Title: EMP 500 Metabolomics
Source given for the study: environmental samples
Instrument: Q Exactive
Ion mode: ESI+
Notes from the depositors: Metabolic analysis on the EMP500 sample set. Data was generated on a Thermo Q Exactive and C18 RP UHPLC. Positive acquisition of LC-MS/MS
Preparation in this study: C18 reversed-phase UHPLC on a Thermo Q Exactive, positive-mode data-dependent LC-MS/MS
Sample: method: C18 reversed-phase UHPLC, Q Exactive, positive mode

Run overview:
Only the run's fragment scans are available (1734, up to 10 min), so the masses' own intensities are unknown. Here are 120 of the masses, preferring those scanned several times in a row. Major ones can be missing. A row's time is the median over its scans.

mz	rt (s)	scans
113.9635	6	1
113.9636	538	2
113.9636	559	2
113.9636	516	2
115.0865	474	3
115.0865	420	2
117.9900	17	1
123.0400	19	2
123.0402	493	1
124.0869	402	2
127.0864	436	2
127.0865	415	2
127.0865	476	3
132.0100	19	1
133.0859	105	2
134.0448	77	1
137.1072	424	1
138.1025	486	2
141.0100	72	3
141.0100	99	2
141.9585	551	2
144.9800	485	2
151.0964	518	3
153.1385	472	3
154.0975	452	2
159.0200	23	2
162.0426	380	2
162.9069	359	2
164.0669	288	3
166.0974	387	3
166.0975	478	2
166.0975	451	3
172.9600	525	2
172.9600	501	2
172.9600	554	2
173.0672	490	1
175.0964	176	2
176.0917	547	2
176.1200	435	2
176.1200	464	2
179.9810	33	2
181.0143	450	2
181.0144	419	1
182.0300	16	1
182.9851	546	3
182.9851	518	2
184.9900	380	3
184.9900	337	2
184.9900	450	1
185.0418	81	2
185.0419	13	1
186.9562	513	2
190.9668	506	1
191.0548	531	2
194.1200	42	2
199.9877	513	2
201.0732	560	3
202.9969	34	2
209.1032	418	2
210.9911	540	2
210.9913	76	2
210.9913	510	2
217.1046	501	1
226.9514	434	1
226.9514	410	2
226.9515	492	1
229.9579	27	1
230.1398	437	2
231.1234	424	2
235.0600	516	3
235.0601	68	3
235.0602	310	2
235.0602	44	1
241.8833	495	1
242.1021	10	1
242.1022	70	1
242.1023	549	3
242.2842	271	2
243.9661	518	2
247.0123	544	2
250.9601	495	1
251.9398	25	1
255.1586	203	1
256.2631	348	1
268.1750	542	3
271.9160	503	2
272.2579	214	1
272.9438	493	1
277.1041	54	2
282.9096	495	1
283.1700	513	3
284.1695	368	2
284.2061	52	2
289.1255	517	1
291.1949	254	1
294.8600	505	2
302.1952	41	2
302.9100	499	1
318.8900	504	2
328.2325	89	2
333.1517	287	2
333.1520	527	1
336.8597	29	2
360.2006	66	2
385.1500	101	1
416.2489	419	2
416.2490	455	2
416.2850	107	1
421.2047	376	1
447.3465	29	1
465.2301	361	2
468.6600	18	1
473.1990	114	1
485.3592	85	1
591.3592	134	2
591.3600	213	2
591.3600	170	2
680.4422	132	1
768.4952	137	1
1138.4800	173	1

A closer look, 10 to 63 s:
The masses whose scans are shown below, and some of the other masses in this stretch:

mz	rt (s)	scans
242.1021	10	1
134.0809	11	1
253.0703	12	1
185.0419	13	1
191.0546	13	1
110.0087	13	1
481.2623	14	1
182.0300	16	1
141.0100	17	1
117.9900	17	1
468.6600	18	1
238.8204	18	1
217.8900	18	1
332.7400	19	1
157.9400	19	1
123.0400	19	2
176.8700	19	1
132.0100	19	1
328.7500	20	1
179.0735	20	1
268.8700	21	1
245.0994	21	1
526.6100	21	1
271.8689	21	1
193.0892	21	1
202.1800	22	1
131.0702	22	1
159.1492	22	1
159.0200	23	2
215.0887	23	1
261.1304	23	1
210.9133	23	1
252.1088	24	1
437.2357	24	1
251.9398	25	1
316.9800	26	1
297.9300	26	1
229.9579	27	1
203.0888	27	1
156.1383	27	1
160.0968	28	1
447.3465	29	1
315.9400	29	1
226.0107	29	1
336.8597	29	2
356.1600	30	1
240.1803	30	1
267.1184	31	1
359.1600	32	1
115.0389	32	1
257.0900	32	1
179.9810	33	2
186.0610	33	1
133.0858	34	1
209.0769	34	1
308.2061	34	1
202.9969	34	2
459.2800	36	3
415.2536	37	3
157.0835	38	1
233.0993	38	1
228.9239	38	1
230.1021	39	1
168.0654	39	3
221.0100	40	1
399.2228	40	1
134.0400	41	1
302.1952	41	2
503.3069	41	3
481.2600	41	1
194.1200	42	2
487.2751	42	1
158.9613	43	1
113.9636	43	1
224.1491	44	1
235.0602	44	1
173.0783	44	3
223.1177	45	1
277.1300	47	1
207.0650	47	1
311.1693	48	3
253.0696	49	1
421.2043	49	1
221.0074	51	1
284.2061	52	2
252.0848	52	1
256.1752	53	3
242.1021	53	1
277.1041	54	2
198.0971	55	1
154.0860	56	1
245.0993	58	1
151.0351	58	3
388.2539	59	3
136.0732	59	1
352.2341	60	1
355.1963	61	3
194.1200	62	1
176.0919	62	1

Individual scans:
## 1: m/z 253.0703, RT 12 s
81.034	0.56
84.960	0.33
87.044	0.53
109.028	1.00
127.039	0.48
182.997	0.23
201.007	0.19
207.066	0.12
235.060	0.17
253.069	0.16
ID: The ion is C12H13O6+. (p = 1.00).
Peak assignments:
m/z 253.069 C12H13O6+ precursor
m/z 235.060 C12H11O5+ loss of H2O
m/z 207.066 C11H11O4+ loss of CH2O2
m/z 127.039 C6H7O3+
m/z 109.028 C6H5O2+
m/z 87.044 C4H7O2+
m/z 81.034 C5H5O+

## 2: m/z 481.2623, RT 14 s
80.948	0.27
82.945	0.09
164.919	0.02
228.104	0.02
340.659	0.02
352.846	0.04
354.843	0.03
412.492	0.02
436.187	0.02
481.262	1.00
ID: The ion is C20H42NaO11+. Another ion of the same compound would help confirm this.

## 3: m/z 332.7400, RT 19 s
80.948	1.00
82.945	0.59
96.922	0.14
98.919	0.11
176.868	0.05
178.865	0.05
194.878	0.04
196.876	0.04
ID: Reads as inorganic or metal-containing ion. (p = 0.80)

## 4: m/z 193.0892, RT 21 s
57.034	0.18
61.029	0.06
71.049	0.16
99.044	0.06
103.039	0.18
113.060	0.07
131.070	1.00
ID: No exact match. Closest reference: a known compound, C[S+](C)CCC(O)CC(=O)[O-] ([M+H]+ 179.0736), shifted by +14.0157 (+CH2). 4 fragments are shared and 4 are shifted. That gives C8H16O3S ([M+H]+). Most simply one more CH2 (methylated form or homolog), position undetermined. The scaffold is a hypothesis.
Peak assignments:
m/z 131.070 C6H11O3+ loss of C2H6S
m/z 113.060 C6H9O2+
m/z 103.039 C4H7O3+ loss of C4H10S
m/z 99.044 C5H7O2+
m/z 71.049 C4H7O+
m/z 61.029 C2H5O2+
m/z 57.034 C3H5O+

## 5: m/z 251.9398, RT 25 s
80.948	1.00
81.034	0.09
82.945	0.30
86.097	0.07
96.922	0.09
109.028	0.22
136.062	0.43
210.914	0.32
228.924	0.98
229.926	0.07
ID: Reads as inorganic or metal-containing ion. (p = 0.80)

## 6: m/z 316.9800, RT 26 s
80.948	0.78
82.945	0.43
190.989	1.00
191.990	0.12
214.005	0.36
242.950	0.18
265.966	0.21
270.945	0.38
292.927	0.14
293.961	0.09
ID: Reads as inorganic or metal-containing ion. (p = 0.80)

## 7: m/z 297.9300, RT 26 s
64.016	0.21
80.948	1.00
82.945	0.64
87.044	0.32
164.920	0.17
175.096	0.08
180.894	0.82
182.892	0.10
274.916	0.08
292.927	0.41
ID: Reads as inorganic or metal-containing ion. (p = 0.80)

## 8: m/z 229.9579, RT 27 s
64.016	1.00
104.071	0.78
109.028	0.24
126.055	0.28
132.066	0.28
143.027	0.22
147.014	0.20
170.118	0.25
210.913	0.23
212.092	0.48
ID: Reads as inorganic or metal-containing ion. A better scan would help confirm this. (p = 0.78)

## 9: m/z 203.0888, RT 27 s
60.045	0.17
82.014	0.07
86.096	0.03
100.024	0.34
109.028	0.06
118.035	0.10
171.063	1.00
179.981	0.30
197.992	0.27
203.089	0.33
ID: C7H16NaO5+; most likely C7H16O5 as [M+Na]+. No structure assigned.

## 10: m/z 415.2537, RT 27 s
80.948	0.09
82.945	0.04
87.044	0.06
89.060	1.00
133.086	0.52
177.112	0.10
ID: Formula C18H38O10, ion [M+H]+. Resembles Nonaethylene glycol (OCCOCCOCCOCCOCCOCCOCCOCCOCCO) but not peak for peak; possibly an isomer.
Peak assignments:
m/z 89.060 C4H9O2+
m/z 87.044 C4H7O2+

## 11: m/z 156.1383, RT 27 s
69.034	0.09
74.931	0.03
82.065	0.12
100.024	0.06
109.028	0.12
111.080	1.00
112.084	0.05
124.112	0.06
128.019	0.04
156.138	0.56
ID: C9H18NO+; most likely C9H17NO as [M+H]+. No structure assigned. (p = 0.90).
Peak assignments:
m/z 156.138 C9H18NO+ precursor
m/z 124.112 C8H14N+ loss of CH4O
m/z 111.080 C7H11O+ loss of C2H7N
m/z 82.065 C5H8N+ loss of C4H10O
m/z 69.034 C4H5O+ loss of C5H13N

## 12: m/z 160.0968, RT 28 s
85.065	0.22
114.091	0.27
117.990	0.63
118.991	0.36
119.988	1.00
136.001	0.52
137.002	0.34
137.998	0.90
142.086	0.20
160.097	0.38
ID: Ion formula probably C7H14NO3+. Some main peaks are unassigned, so the spectrum may be mixed.

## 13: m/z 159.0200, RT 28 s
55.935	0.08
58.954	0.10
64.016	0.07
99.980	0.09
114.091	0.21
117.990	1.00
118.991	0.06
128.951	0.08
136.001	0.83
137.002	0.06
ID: Reads as inorganic or metal-containing ion. A better scan would help confirm this. (p = 0.78)

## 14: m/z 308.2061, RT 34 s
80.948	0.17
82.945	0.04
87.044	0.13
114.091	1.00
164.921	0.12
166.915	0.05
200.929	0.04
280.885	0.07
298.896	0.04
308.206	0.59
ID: By mass alone: 114.091 C6H12NO+, 87.044 C4H7O2+. Ranked ion formulas (unconfirmed): C14H30NO6+, score 0.28.

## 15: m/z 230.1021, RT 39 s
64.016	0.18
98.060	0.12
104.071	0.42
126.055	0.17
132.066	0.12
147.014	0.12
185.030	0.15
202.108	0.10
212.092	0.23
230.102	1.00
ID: The ion is C10H16NO5+. (p = 0.99).
Peak assignments:
m/z 230.102 C10H16NO5+ precursor
m/z 212.092 C10H14NO4+ loss of H2O
m/z 202.108 C9H16NO4+ loss of CO
m/z 132.066 C5H10NO3+ loss of C5H6O2
m/z 126.055 C6H8NO2+
m/z 104.071 C4H10NO2+
m/z 98.060 C5H8NO+

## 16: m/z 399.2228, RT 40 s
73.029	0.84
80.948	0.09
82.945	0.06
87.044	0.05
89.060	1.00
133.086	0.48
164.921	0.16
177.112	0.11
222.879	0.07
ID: C17H35O10+; most likely C17H34O10 as [M+H]+. No structure assigned. (p = 0.91).
Peak assignments:
m/z 89.060 C4H9O2+
m/z 87.044 C4H7O2+
m/z 73.029 C3H5O2+
Ranked candidates for C17H34O10 [M+H]+:
O=COCCOCCOCCOCCOCCOCCOCCOCCO (in silico) (0.17)
O=C(O)CCOCCOCCOCCOCCOCCOCCOCCO (0.15)
none of these (0.68)

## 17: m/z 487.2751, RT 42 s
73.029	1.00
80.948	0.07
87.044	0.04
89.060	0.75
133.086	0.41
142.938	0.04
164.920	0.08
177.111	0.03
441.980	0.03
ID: Ion formula probably C21H43O12+. (p = 0.54).
Peak assignments:
m/z 89.060 C4H9O2+
m/z 73.029 C3H5O2+
Ranked candidates for C21H42O12 [M+H]+:
O=COCCOCCOCCOCCOCCOCCOCCOCCOCCOCCO (in silico) (0.14)
none of these (0.86)

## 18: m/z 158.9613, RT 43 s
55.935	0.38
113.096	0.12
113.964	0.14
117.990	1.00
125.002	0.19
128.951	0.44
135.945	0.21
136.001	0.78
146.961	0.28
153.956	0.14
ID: Reads as inorganic or metal-containing ion. (p = 0.80)

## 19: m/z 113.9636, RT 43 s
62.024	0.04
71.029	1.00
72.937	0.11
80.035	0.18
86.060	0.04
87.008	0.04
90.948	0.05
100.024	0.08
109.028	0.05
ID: Probably not a sample metabolite as such: iron adduct ion, FeC2H4NO+. A better scan would help confirm this. (p = 0.95)

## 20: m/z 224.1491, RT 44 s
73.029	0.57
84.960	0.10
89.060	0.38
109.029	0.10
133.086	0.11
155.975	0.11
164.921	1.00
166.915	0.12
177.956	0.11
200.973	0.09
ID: The ion is C9H22NO5+. A better scan would help confirm this. Some main peaks are unassigned, so the spectrum may be mixed.

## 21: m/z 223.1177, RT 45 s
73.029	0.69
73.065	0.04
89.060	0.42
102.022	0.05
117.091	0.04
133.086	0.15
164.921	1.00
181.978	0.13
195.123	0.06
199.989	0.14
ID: The ion is C9H19O6+. Some main peaks are unassigned, so the spectrum may be mixed.

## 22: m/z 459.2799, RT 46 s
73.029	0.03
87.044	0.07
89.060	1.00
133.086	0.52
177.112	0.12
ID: [M+H]+ of C20H42O11; best candidate, uncertain: decaethylene glycol, OCCOCCOCCOCCOCCOCCOCCOCCOCCOCCO. (p = 0.67).
Peak assignments:
m/z 89.060 C4H9O2+
m/z 87.044 C4H7O2+
Ranked candidates for C20H42O11 [M+H]+:
decaethylene glycol, OCCOCCOCCOCCOCCOCCOCCOCCOCCOCCO (0.67)
none of these (0.33)

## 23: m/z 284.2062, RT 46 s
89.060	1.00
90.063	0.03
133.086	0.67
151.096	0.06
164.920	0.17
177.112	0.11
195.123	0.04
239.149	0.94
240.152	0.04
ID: C12H30NO6+; most likely C12H26O6 as [M+NH4]+. No structure assigned. (p = 0.92). Likely class: Organooxygen compounds.
Peak assignments:
m/z 239.149 C10H23O6+ loss of C2H7N
m/z 195.123 C8H19O5+ loss of C4H11NO
m/z 151.096 C6H15O4+
m/z 89.060 C4H9O2+
Ranked candidates for C12H26O6 [M+NH4]+:
3,6,9,12,15-Pentaoxaheptadecan-1-ol, CCOCCOCCOCCOCCOCCO (0.54)
none of these (0.46)

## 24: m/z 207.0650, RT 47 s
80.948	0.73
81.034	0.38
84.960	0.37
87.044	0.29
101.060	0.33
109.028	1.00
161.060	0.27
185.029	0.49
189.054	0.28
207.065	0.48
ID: The ion is C11H11O4+. (p = 0.99).
Peak assignments:
m/z 207.065 C11H11O4+ precursor
m/z 189.054 C11H9O3+ loss of H2O
m/z 161.060 C10H9O2+ loss of CH2O2
m/z 109.028 C6H5O2+ loss of C5H6O2
m/z 87.044 C4H7O2+
m/z 81.034 C5H5O+

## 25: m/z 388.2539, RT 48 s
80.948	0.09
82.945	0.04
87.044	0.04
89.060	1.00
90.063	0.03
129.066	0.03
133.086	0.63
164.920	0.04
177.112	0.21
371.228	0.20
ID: [M+NH4]+ of C16H34O9, probably Octaethylene glycol, OCCOCCOCCOCCOCCOCCOCCOCCO. (p = 0.89). Likely class: Organooxygen compounds.
Peak assignments:
m/z 371.228 C16H35O9+ loss of NH3
m/z 89.060 C4H9O2+ (*CCOCCO)
Ranked candidates for C16H34O9 [M+NH4]+:
Octaethylene glycol, OCCOCCOCCOCCOCCOCCOCCOCCO (0.89)
none of these (0.11)

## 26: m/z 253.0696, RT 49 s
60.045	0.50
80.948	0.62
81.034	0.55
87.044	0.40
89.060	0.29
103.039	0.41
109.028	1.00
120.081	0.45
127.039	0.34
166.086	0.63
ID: By mass alone: 127.039 C6H7O3+, 109.028 C6H5O2+, 103.039 C4H7O3+, 89.060 C4H9O2+, 87.044 C4H7O2+, 81.034 C5H5O+, 60.045 C2H6NO+. Often a marker: 89.060 (polyethylene glycol unit); isomers are possible.

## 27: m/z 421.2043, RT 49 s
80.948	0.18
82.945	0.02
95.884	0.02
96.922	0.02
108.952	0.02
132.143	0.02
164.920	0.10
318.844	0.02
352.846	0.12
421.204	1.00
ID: The ion is C17H34NaO10+. Another ion of the same compound would help confirm this.

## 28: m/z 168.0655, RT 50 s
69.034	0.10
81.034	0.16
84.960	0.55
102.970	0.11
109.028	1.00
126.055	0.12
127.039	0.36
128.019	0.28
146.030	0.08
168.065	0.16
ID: The ion is C8H10NO3+. (p = 0.98).
Peak assignments:
m/z 168.065 C8H10NO3+ precursor
m/z 127.039 C6H7O3+ loss of C2H3N
m/z 126.055 C6H8NO2+ loss of C2H2O
m/z 109.028 C6H5O2+ loss of C2H5NO
m/z 81.034 C5H5O+ loss of C3H5NO2
m/z 69.034 C4H5O+ loss of C4H5NO2

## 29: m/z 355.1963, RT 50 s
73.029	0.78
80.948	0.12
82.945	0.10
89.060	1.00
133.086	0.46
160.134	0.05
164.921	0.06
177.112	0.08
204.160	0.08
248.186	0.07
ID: C15H31O9+; most likely C15H30O9 as [M+H]+. No structure assigned. (p = 0.96).
Peak assignments:
m/z 89.060 C4H9O2+
m/z 73.029 C3H5O2+
Ranked candidates for C15H30O9 [M+H]+:
O=COCCOCCOCCOCCOCCOCCOCCO (in silico) (0.22)
none of these (0.78)

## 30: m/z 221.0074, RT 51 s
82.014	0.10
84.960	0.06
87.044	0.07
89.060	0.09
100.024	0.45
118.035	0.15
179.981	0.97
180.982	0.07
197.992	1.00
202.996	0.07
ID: Unknown.

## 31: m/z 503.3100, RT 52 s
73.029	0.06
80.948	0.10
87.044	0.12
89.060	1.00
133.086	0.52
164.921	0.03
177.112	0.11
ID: By mass alone: 89.060 C4H9O2+, 87.044 C4H7O2+, 73.029 C3H5O2+. Often a marker: 89.060 (polyethylene glycol unit); isomers are possible.

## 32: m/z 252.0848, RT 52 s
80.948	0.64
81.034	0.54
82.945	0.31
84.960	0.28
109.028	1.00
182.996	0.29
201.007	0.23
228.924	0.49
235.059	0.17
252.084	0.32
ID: The ion is C10H15NNaO5+. Another ion of the same compound would help confirm this. Some main peaks are unassigned, so the spectrum may be mixed.

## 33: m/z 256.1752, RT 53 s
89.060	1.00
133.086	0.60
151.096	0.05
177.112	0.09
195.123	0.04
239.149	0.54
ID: [M+NH4]+ of C10H22O6: pentaethylene glycol, OCCOCCOCCOCCOCCO. (p = 0.91).
Peak assignments:
m/z 239.149 C10H23O6+ loss of NH3
m/z 151.096 C6H15O4+ (*OCCOCCOCCO)
m/z 89.060 C4H9O2+ (*CCOCCO)
Ranked candidates for C10H22O6 [M+NH4]+:
pentaethylene glycol, OCCOCCOCCOCCOCCO (0.91)
none of these (0.09)

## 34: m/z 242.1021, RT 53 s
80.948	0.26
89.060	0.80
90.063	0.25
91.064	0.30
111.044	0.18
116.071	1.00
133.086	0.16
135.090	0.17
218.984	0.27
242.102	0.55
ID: Ion formula probably C11H16NO5+. (p = 0.69).
Peak assignments:
m/z 242.102 C11H16NO5+ precursor
m/z 116.071 C5H10NO2+
m/z 111.044 C6H7O2+
m/z 89.060 C4H9O2+

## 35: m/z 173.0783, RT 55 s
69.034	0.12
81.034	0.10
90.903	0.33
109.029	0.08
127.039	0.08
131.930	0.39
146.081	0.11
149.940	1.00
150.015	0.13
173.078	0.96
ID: Ion formula probably C6H14NaO4+. Some main peaks are unassigned, so the spectrum may be mixed.

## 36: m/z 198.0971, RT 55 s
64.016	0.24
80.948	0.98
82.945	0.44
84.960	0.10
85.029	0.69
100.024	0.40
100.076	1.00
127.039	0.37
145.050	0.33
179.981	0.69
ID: The ion is C6H16NO6+. (p = 0.96).
Peak assignments:
m/z 145.050 C6H9O4+ loss of 2 H2O + NH3
m/z 127.039 C6H7O3+
m/z 85.029 C4H5O2+

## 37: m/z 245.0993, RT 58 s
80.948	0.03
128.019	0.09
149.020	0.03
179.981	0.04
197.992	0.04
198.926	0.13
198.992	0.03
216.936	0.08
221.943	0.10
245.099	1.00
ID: Ion formula probably C9H18NaO6+. Another ion of the same compound would help confirm this.

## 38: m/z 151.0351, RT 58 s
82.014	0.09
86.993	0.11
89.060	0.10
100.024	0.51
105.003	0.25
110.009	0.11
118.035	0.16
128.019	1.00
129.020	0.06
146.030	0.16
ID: Probably not a sample metabolite as such: magnesium adduct ion, MgC5H7N2O2+. (p = 0.79)

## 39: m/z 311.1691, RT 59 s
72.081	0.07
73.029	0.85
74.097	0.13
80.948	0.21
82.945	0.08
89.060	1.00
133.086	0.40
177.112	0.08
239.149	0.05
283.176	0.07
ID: Tentatively O=COCCOCCOCCOCCOCCOCCO or a related isomer (C13H26O8, [M+H]+). (p = 0.52).
Peak assignments:
m/z 283.176 C12H27O7+ loss of CO
m/z 239.149 C10H23O6+ loss of C3H4O2
m/z 89.060 C4H9O2+
m/z 73.029 C3H5O2+
Ranked candidates for C13H26O8 [M+H]+:
O=COCCOCCOCCOCCOCCOCCO (0.40)
none of these (0.60)

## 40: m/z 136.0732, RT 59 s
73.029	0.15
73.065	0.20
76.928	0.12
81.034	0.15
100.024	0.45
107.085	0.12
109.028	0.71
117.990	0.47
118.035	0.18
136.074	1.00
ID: The ion is C6H11NNaO+. Another ion of the same compound would help confirm this.

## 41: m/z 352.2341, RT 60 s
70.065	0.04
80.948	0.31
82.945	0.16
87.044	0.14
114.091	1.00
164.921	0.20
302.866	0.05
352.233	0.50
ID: By mass alone: 114.091 C6H12NO+, 87.044 C4H7O2+.

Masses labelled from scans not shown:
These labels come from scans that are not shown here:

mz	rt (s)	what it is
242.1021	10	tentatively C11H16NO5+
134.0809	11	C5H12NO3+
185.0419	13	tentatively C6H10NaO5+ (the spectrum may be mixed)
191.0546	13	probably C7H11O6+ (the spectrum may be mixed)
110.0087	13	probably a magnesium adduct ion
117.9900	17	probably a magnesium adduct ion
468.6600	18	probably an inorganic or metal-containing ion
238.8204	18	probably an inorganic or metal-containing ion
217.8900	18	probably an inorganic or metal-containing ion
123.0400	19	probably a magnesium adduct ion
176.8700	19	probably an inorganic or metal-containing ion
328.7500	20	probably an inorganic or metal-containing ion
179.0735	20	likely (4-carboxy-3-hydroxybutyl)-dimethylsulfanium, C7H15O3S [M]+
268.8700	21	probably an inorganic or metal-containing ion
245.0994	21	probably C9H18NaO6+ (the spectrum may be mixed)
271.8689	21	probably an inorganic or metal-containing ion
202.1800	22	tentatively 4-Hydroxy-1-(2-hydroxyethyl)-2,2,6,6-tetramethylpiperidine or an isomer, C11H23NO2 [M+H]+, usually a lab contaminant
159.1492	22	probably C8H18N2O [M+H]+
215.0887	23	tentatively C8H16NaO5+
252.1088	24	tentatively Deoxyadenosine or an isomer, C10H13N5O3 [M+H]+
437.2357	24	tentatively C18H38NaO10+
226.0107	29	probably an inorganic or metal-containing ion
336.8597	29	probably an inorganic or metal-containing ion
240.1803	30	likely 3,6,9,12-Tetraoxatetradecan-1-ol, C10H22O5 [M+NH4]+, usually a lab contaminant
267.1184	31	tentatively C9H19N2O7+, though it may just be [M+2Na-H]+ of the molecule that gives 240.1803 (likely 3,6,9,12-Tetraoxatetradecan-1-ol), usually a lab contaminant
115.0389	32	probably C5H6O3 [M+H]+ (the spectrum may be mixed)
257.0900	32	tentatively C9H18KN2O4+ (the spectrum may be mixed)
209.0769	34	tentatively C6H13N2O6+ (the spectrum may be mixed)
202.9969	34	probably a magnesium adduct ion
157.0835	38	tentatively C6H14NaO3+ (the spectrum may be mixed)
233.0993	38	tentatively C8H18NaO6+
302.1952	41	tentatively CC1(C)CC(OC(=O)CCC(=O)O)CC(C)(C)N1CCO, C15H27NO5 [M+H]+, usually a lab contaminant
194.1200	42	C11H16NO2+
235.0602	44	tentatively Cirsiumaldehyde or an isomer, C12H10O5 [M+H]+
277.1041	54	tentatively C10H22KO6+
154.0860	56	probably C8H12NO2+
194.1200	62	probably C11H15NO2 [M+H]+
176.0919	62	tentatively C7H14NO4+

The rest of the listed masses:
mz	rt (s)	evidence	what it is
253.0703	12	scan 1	C12H13O6+
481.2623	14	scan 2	probably C20H42NaO11+
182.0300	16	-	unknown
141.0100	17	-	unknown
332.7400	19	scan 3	probably an inorganic or metal-containing ion
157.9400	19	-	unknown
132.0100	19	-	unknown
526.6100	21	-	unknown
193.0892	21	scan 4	probably C8H16O3S [M+H]+
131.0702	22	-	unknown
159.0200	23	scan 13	probably an inorganic or metal-containing ion
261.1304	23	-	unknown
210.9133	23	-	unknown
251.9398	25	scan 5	probably an inorganic or metal-containing ion
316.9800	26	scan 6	probably an inorganic or metal-containing ion
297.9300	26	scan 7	probably an inorganic or metal-containing ion
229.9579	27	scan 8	probably an inorganic or metal-containing ion
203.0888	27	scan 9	probably C7H16O5 [M+Na]+
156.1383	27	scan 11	probably C9H17NO [M+H]+
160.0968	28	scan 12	tentatively C7H14NO3+ (the spectrum may be mixed)
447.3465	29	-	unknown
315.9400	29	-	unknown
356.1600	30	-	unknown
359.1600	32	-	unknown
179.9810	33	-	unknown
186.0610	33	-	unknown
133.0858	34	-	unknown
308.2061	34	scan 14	unknown
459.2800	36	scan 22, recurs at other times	tentatively decaethylene glycol, C20H42O11 [M+H]+, usually a lab contaminant (perhaps background, or a peak's tail)
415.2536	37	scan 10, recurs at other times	tentatively Nonaethylene glycol or an isomer, C18H38O10 [M+H]+, usually a lab contaminant (perhaps background, or a peak's tail)
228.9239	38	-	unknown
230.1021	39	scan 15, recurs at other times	C10H16NO5+ (perhaps background, or a peak's tail)
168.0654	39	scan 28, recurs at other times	C8H10NO3+ (perhaps background, or a peak's tail)
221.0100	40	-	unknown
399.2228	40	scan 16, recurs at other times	probably C17H34O10 [M+H]+ (perhaps background, or a peak's tail)
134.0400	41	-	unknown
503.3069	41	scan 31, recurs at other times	unknown (perhaps background, or a peak's tail)
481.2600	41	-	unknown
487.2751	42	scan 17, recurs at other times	tentatively C21H43O12+ (perhaps background, or a peak's tail)
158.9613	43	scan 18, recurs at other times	probably an inorganic or metal-containing ion (perhaps background, or a peak's tail)
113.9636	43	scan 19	probably an iron adduct ion
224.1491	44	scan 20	probably C9H22NO5+ (the spectrum may be mixed)
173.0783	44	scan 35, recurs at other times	tentatively C6H14NaO4+ (the spectrum may be mixed) (perhaps background, or a peak's tail)
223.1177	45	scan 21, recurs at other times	probably C9H19O6+ (the spectrum may be mixed) (perhaps background, or a peak's tail)
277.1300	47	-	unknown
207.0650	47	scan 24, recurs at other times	C11H11O4+ (perhaps background, or a peak's tail)
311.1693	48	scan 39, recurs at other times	tentatively O=COCCOCCOCCOCCOCCOCCO or an isomer, C13H26O8 [M+H]+, usually a lab contaminant (perhaps background, or a peak's tail)
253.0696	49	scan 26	unknown
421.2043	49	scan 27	probably C17H34NaO10+
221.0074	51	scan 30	unknown
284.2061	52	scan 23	probably C12H26O6 [M+NH4]+
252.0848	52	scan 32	probably C10H15NNaO5+ (the spectrum may be mixed)
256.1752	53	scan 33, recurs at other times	pentaethylene glycol, C10H22O6 [M+NH4]+, usually a lab contaminant (perhaps background, or a peak's tail)
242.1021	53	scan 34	tentatively C11H16NO5+
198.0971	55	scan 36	C6H16NO6+
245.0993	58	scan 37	tentatively C9H18NaO6+
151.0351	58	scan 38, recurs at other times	probably a magnesium adduct ion (perhaps background, or a peak's tail)
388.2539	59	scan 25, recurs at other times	likely Octaethylene glycol, C16H34O9 [M+NH4]+, usually a lab contaminant (perhaps background, or a peak's tail)
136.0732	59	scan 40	probably C6H11NNaO+
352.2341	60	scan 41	unknown
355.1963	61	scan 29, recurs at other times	probably C15H30O9 [M+H]+ (perhaps background, or a peak's tail)